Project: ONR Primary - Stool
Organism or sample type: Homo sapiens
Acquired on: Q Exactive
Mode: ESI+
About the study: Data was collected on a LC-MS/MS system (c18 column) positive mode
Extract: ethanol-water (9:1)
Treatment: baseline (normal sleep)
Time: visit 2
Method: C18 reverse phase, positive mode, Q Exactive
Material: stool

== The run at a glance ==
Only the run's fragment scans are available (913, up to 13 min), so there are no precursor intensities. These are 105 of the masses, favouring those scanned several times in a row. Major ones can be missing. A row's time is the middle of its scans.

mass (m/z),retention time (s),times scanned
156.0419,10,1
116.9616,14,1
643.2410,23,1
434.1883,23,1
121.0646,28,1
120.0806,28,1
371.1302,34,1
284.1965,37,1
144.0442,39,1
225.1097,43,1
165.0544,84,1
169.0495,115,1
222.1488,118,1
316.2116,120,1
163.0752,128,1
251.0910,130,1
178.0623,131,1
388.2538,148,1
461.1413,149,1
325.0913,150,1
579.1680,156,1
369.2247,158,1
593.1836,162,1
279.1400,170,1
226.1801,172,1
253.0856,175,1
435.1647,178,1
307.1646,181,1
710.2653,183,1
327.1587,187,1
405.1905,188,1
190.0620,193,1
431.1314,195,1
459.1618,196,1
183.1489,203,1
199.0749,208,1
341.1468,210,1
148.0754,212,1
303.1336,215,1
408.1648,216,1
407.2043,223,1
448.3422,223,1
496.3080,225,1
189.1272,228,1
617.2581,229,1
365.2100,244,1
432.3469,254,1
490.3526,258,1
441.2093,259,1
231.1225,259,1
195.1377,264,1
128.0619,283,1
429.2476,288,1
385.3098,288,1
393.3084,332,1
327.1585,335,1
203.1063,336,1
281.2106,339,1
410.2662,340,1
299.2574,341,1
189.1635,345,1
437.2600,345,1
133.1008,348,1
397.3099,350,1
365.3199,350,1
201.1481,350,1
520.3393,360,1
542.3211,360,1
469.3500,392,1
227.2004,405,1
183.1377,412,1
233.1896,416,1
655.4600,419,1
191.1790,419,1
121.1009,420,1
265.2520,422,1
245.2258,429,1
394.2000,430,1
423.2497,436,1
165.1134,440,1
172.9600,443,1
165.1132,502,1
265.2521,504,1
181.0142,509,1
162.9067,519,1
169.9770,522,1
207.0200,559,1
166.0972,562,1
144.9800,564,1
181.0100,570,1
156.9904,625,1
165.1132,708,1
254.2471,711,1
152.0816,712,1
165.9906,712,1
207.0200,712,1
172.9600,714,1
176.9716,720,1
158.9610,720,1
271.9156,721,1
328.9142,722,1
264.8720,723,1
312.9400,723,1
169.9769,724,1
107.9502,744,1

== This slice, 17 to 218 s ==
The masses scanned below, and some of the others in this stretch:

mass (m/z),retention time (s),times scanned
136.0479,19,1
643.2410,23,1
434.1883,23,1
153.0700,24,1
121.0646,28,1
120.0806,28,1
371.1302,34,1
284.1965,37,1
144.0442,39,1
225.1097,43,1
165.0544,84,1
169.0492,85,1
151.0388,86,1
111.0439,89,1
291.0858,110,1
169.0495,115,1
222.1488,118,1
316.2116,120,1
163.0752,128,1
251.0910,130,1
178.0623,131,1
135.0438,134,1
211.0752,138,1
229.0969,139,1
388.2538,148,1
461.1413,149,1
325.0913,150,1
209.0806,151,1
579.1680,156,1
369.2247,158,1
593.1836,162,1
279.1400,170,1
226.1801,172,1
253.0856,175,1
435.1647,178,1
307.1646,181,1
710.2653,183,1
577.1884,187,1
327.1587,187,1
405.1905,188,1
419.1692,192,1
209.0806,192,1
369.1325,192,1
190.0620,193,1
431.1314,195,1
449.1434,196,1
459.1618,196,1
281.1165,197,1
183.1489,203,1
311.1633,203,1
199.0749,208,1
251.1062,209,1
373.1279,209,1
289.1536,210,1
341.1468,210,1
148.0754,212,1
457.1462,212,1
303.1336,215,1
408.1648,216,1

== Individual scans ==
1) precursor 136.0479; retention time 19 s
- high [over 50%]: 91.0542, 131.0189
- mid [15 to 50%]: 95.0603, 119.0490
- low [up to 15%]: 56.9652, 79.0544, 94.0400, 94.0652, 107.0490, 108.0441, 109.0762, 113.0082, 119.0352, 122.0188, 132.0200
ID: No annotation.

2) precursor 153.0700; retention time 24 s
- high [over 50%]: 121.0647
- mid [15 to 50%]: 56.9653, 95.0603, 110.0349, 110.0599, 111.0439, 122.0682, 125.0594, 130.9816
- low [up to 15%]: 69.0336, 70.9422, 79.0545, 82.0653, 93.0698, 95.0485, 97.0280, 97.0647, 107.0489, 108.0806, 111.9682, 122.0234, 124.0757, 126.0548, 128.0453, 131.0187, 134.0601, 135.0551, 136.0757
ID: No confident match or formula.

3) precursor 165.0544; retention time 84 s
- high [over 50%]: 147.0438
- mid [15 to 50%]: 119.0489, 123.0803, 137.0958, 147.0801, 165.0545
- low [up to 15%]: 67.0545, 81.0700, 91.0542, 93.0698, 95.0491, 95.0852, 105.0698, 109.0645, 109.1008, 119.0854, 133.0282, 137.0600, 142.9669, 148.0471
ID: Ion formula C9H9O3+; adduct and structure open. Confidence 1.00. Likely class: Cinnamic acids and derivatives.
Annotated peaks:
m/z 91.0542 C7H7+
m/z 95.0491 C6H7O+
m/z 119.0489 C8H7O+
m/z 137.0600 C8H9O2+
m/z 147.0438 C9H7O2+
m/z 165.0545 C9H9O3+ precursor

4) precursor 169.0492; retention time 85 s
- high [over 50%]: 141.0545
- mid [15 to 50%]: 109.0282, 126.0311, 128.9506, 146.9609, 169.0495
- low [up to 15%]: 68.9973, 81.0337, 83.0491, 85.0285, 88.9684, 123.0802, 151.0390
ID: Likely formula C8H8O4 ([M+H]+, ion C8H9O4+). Confidence 0.91.
Structure candidates for C8H8O4 [M+H]+, most likely first:
2,6-Dimethoxyquinone, COC1=CC(=O)C=C(OC)C1=O (33%)
(4-methoxy-6-oxocyclohexa-1,3-dien-1-yl) formate, COC1=CC=C(OC=O)C(=O)C1 (6%)
something else (61%)
Annotated peaks:
m/z 81.0337 C5H5O+
m/z 83.0491 C5H7O+
m/z 85.0285 C4H5O2+
m/z 109.0282 C6H5O2+
m/z 126.0311 C6H6O3+•
m/z 141.0545 C7H9O3+
m/z 151.0390 C8H7O3+
m/z 169.0495 C8H9O4+ precursor

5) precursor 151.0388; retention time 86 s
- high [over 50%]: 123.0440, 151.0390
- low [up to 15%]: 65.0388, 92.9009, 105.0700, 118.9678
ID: Ion formula C8H7O3+; adduct and structure open. Confidence 0.99.
Annotated peaks:
m/z 65.0388 C5H5+
m/z 123.0440 C7H7O2+
m/z 151.0390 C8H7O3+ precursor

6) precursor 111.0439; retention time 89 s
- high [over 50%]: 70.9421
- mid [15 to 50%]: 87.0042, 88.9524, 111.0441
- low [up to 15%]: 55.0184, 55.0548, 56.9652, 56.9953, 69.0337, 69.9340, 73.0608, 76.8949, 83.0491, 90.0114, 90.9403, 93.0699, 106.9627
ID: Likely formula C6H6O2 ([M+H]+, ion C6H7O2+). Some main peaks are unassigned, so the spectrum may be mixed.

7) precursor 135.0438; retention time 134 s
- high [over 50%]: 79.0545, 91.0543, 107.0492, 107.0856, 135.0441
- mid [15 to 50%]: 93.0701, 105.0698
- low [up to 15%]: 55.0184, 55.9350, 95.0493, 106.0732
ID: Ion formula C8H7O2+; adduct and structure open. Confidence 1.00.
Structure candidates, most likely first:
Phthalide, O=C1OCc2ccccc21 as [M+H]+ (33%)
Mandelic acid, O=C(O)C(O)c1ccccc1 as [M+H-H2O]+ (4%)
Phthalaldehyde, O=Cc1ccccc1C=O as [M+H]+ (3%)
something else (60%)
Annotated peaks:
m/z 55.0184 C3H3O+
m/z 79.0545 C6H7+
m/z 91.0543 C7H7+
m/z 107.0492 C7H7O+
m/z 135.0441 C8H7O2+ precursor

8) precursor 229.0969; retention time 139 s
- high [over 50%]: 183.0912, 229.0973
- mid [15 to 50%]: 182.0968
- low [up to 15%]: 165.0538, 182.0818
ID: Likely formula C13H12N2O2 ([M+H]+, ion C13H13N2O2+). Confidence 0.90.
Annotated peaks:
m/z 183.0912 C12H11N2+
m/z 229.0973 C13H13N2O2+ precursor

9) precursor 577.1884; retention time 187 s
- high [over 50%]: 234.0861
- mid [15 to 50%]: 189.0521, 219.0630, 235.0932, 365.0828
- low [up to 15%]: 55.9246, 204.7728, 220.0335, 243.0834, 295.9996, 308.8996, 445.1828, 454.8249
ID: Likely formula C26H34O13 ([M+Na]+, ion C26H34NaO13+). Confidence 0.97.
Structure candidates for C26H34O13 [M+Na]+, most likely first:
COc1cc(C(=O)OCC2OC(Oc3c(OC)cc(CCCO)cc3OC)C(O)C(O)C2O)cc(OC)c1O (in silico) (20%)
something else (80%)
Annotated peaks:
m/z 189.0521 C9H10NaO3+
m/z 219.0630 C10H12NaO4+
m/z 234.0861 C11H15NaO4+•
m/z 235.0932 C11H16NaO4+
m/z 243.0834 C9H16NaO6+
m/z 365.0828 C15H18NaO9+
m/z 445.1828 C22H30NaO8+

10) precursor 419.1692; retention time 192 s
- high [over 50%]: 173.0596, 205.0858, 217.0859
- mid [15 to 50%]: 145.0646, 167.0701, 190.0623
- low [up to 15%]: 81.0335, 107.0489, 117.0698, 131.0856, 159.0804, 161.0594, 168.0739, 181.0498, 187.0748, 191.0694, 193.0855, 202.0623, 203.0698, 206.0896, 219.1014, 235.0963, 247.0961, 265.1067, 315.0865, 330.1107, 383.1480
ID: C22H26O8, [M+H]+: syringaresinol or an isomer (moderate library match). COc1cc(C2OCC3C(c4cc(OC)c(O)c(OC)c4)OCC23)cc(OC)c1O.
Annotated peaks:
m/z 117.0698 C9H9+
m/z 145.0646 C10H9O+
m/z 159.0804 C11H11O+
m/z 161.0594 C10H9O2+
m/z 167.0701 C9H11O3+
m/z 173.0596 C11H9O2+
m/z 187.0748 C12H11O2+
m/z 190.0623 C11H10O3+•
m/z 191.0694 C11H11O3+
m/z 203.0698 C12H11O3+
m/z 205.0858 C12H13O3+
m/z 217.0859 C13H13O3+
m/z 235.0963 C13H15O4+
m/z 265.1067 C14H17O5+
m/z 315.0865 C17H15O6+
m/z 383.1480 C22H23O6+

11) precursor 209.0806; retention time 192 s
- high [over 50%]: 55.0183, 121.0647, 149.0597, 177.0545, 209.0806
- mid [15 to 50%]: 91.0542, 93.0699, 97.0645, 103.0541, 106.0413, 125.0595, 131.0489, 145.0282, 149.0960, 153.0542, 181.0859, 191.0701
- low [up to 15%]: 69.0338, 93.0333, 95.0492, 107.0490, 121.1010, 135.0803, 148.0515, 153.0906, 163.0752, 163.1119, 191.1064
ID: [M+H]+ of C11H12O4. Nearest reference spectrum Sinapaldehyde, COc1cc(C=CC=O)cc(OC)c1O; the fit is partial, so an isomer is as likely.
Annotated peaks:
m/z 55.0183 C3H3O+
m/z 91.0542 C7H7+
m/z 93.0699 C7H9+
m/z 103.0541 C8H7+
m/z 107.0490 C7H7O+
m/z 121.0647 C8H9O+
m/z 131.0489 C9H7O+
m/z 145.0282 C9H5O2+
m/z 149.0597 C9H9O2+
m/z 153.0542 C8H9O3+
m/z 177.0545 C10H9O3+
m/z 191.0701 C11H11O3+
m/z 209.0806 C11H13O4+ precursor

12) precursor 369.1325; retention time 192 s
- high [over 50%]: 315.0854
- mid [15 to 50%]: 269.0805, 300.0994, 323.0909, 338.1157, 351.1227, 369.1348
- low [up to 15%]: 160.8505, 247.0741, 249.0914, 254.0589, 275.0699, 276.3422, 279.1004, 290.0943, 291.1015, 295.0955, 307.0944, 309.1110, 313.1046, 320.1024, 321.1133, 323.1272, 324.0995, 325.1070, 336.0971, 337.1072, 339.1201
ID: Ion formula C21H21O6+; adduct and structure open. Confidence 0.99.
Annotated peaks:
m/z 249.0914 C17H13O2+
m/z 269.0805 C16H13O4+
m/z 275.0699 C18H11O3+
m/z 279.1004 C18H15O3+
m/z 291.1015 C19H15O3+
m/z 295.0955 C18H15O4+
m/z 300.0994 C17H16O5+•
m/z 309.1110 C19H17O4+
m/z 315.0854 C17H15O6+
m/z 321.1133 C20H17O4+
m/z 323.0909 C19H15O5+
m/z 323.1272 C20H19O4+
m/z 325.1070 C19H17O5+
m/z 337.1072 C20H17O5+
m/z 338.1157 C20H18O5+•
m/z 351.1227 C21H19O5+
m/z 369.1348 C21H21O6+ precursor

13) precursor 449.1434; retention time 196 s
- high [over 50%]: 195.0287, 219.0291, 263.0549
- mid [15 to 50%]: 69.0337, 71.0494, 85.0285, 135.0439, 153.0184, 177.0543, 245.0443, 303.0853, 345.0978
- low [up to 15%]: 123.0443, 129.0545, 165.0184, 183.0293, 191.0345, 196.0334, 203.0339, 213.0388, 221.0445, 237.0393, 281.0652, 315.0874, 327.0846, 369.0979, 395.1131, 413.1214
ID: Ion formula C22H25O10+; adduct and structure open. Confidence 1.00. Likely class: Flavonoids.
Annotated peaks:
m/z 69.0337 C4H5O+
m/z 71.0494 C4H7O+
m/z 85.0285 C4H5O2+
m/z 129.0545 C6H9O3+
m/z 135.0439 C8H7O2+
m/z 153.0184 C7H5O4+
m/z 165.0184 C8H5O4+
m/z 177.0543 C10H9O3+
m/z 183.0293 C8H7O5+
m/z 191.0345 C10H7O4+
m/z 195.0287 C9H7O5+
m/z 203.0339 C11H7O4+
m/z 213.0388 C9H9O6+
m/z 219.0291 C11H7O5+
m/z 221.0445 C11H9O5+
m/z 237.0393 C11H9O6+
m/z 245.0443 C13H9O5+
m/z 263.0549 C13H11O6+
m/z 281.0652 C13H13O7+
m/z 303.0853 C16H15O6+
m/z 315.0874 C17H15O6+
m/z 345.0978 C18H17O7+
m/z 369.0979 C20H17O7+
m/z 395.1131 C22H19O7+
m/z 413.1214 C22H21O8+

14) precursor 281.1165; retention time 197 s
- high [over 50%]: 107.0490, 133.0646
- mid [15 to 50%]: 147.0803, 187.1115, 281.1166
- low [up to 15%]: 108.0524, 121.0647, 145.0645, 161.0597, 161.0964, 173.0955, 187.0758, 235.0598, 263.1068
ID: Ion formula C18H17O3+; adduct and structure open. Confidence 1.00.
Annotated peaks:
m/z 107.0490 C7H7O+
m/z 121.0647 C8H9O+
m/z 133.0646 C9H9O+
m/z 145.0645 C10H9O+
m/z 147.0803 C10H11O+
m/z 161.0597 C10H9O2+
m/z 161.0964 C11H13O+
m/z 187.0758 C12H11O2+
m/z 263.1068 C18H15O2+
m/z 281.1166 C18H17O3+ precursor

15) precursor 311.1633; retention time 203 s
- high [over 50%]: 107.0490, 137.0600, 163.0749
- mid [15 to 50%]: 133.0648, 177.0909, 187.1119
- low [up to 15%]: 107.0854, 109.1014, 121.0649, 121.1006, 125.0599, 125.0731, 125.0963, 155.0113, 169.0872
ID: Ion formula C20H23O3+; adduct and structure open. Confidence 1.00.
Annotated peaks:
m/z 107.0490 C7H7O+
m/z 107.0854 C8H11+
m/z 109.1014 C8H13+
m/z 121.0649 C8H9O+
m/z 121.1006 C9H13+
m/z 125.0599 C7H9O2+
m/z 125.0963 C8H13O+
m/z 133.0648 C9H9O+
m/z 137.0600 C8H9O2+
m/z 163.0749 C10H11O2+
m/z 177.0909 C11H13O2+
m/z 187.1119 C13H15O+

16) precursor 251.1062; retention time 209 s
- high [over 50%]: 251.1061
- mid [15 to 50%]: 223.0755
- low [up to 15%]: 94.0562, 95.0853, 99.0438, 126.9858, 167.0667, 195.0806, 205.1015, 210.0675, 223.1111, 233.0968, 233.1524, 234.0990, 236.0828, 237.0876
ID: Ion formula C17H15O2+; adduct and structure open. Confidence 1.00.
Annotated peaks:
m/z 99.0438 C5H7O2+
m/z 195.0806 C14H11O+
m/z 205.1015 C16H13+
m/z 210.0675 C14H10O2+•
m/z 223.0755 C15H11O2+
m/z 223.1111 C16H15O+
m/z 233.0968 C17H13O+
m/z 236.0828 C16H12O2+•
m/z 251.1061 C17H15O2+ precursor

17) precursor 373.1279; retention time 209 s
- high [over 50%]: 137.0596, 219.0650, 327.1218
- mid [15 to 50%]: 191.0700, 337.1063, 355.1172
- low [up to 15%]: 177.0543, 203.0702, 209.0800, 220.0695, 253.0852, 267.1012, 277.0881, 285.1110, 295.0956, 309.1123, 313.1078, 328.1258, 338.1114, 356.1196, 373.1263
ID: Ion formula C20H21O7+; adduct and structure open. Confidence 1.00.
Annotated peaks:
m/z 137.0596 C8H9O2+
m/z 191.0700 C11H11O3+
m/z 203.0702 C12H11O3+
m/z 209.0800 C11H13O4+
m/z 219.0650 C12H11O4+
m/z 285.1110 C17H17O4+
m/z 295.0956 C18H15O4+
m/z 309.1123 C19H17O4+
m/z 327.1218 C19H19O5+
m/z 337.1063 C20H17O5+
m/z 355.1172 C20H19O6+
m/z 373.1263 C20H21O7+ precursor

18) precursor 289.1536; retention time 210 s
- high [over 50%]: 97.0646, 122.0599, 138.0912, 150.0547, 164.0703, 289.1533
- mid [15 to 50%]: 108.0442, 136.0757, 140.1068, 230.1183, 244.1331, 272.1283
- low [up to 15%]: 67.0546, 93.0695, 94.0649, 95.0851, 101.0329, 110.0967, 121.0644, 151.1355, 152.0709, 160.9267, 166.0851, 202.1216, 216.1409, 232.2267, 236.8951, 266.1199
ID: Ion formula C16H21N2O3+; adduct and structure open. Confidence 0.99.
Annotated peaks:
m/z 67.0546 C5H7+
m/z 93.0695 C7H9+
m/z 94.0649 C6H8N+
m/z 95.0851 C7H11+
m/z 97.0646 C6H9O+
m/z 108.0442 C6H6NO+
m/z 110.0967 C7H12N+
m/z 121.0644 C8H9O+
m/z 122.0599 C7H8NO+
m/z 136.0757 C8H10NO+
m/z 138.0912 C8H12NO+
m/z 140.1068 C8H14NO+
m/z 150.0547 C8H8NO2+
m/z 152.0709 C8H10NO2+
m/z 164.0703 C9H10NO2+
m/z 202.1216 C13H16NO+
m/z 230.1183 C14H16NO2+
m/z 244.1331 C15H18NO2+
m/z 272.1283 C16H18NO3+
m/z 289.1533 C16H21N2O3+ precursor

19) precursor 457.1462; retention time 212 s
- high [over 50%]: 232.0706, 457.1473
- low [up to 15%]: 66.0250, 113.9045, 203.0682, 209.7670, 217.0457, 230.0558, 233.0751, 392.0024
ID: Likely formula C22H26O9 ([M+Na]+, ion C22H26NaO9+). Confidence 0.91.
Structure candidates for C22H26O9 [M+Na]+, most likely first:
COc1cc(C(=O)C(CO)Oc2c(OC)cc(C=CCO)cc2OC)cc(OC)c1O (in silico) (12%)
COc1cc(C(O)C(CO)Oc2c(OC)cc(C=CCO)cc2OC)cc2c1OCO2 (in silico) (5%)
something else (83%)
Annotated peaks:
m/z 230.0558 C11H11NaO4+•
m/z 232.0706 C11H13NaO4+•
m/z 457.1473 C22H26NaO9+ precursor

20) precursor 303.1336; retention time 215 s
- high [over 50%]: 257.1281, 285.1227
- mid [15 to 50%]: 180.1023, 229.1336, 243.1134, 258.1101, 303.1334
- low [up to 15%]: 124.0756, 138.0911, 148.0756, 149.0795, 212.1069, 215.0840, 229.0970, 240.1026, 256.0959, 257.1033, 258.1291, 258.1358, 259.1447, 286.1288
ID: Likely formula C16H18N2O4 ([M+H]+, ion C16H19N2O4+). Confidence 0.89.
Structure candidates for C16H18N2O4 [M+H]+, most likely first:
C=CC1=C(C)C(=CC2=C(C)C(CCC(=O)O)C(=O)N2)NC1=O (17%)
something else (83%)
Annotated peaks:
m/z 124.0756 C7H10NO+
m/z 180.1023 C10H14NO2+
m/z 229.1336 C14H17N2O+
m/z 243.1134 C14H15N2O2+
m/z 256.0959 C15H14NO3+
m/z 257.1281 C15H17N2O2+
m/z 285.1227 C16H17N2O3+
m/z 303.1334 C16H19N2O4+ precursor

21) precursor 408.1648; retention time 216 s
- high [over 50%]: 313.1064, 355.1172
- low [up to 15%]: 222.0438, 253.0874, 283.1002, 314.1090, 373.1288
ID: Likely formula C20H22O8 ([M+NH4]+, ion C20H26NO8+). Confidence 0.94.
Structure candidates for C20H22O8 [M+NH4]+, most likely first:
COc1cc(CCC(=O)O)cc(-c2cc(CCC(=O)O)cc(OC)c2O)c1O (19%)
something else (81%)
Annotated peaks:
m/z 313.1064 C18H17O5+
m/z 355.1172 C20H19O6+
m/z 373.1288 C20H21O7+

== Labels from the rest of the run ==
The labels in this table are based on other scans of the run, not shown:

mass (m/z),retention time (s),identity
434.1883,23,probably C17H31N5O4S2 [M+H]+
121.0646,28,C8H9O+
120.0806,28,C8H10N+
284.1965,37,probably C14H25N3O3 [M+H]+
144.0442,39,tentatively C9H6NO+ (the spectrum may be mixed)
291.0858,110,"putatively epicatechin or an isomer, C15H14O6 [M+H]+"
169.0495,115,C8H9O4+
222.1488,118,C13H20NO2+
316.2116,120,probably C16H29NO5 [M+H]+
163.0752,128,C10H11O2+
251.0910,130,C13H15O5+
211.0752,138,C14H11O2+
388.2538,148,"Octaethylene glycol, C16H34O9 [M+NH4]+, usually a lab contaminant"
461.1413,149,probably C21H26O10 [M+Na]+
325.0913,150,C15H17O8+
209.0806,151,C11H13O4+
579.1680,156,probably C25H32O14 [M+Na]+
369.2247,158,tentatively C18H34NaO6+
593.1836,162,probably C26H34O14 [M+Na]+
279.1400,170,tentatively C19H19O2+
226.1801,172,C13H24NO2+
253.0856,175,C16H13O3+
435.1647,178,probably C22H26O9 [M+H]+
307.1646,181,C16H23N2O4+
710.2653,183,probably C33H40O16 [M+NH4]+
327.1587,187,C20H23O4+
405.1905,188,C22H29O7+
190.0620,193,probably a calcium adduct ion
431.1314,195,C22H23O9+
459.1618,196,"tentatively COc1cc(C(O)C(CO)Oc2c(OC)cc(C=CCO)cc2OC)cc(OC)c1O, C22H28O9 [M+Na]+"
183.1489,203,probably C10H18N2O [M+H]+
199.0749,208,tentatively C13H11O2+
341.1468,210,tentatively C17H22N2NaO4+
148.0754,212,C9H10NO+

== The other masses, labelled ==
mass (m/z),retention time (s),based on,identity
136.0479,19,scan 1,unassigned
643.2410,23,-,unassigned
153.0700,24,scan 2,unassigned
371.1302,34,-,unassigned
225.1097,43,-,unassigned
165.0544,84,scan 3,C9H9O3+
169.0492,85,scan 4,probably C8H8O4 [M+H]+
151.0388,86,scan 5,C8H7O3+
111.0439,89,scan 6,probably C6H6O2 [M+H]+ (the spectrum may be mixed)
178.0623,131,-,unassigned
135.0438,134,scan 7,C8H7O2+
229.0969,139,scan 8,probably C13H12N2O2 [M+H]+
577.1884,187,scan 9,probably C26H34O13 [M+Na]+
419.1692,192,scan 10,"tentatively syringaresinol or an isomer, C22H26O8 [M+H]+"
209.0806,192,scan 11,"tentatively Sinapaldehyde or an isomer, C11H12O4 [M+H]+"
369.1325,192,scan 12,C21H21O6+
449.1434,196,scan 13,C22H25O10+
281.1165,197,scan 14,C18H17O3+
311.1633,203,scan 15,C20H23O3+
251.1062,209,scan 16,C17H15O2+
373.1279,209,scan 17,C20H21O7+
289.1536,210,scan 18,C16H21N2O3+
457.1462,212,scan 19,probably C22H26O9 [M+Na]+
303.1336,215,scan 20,probably C16H18N2O4 [M+H]+
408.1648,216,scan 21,probably C20H22O8 [M+NH4]+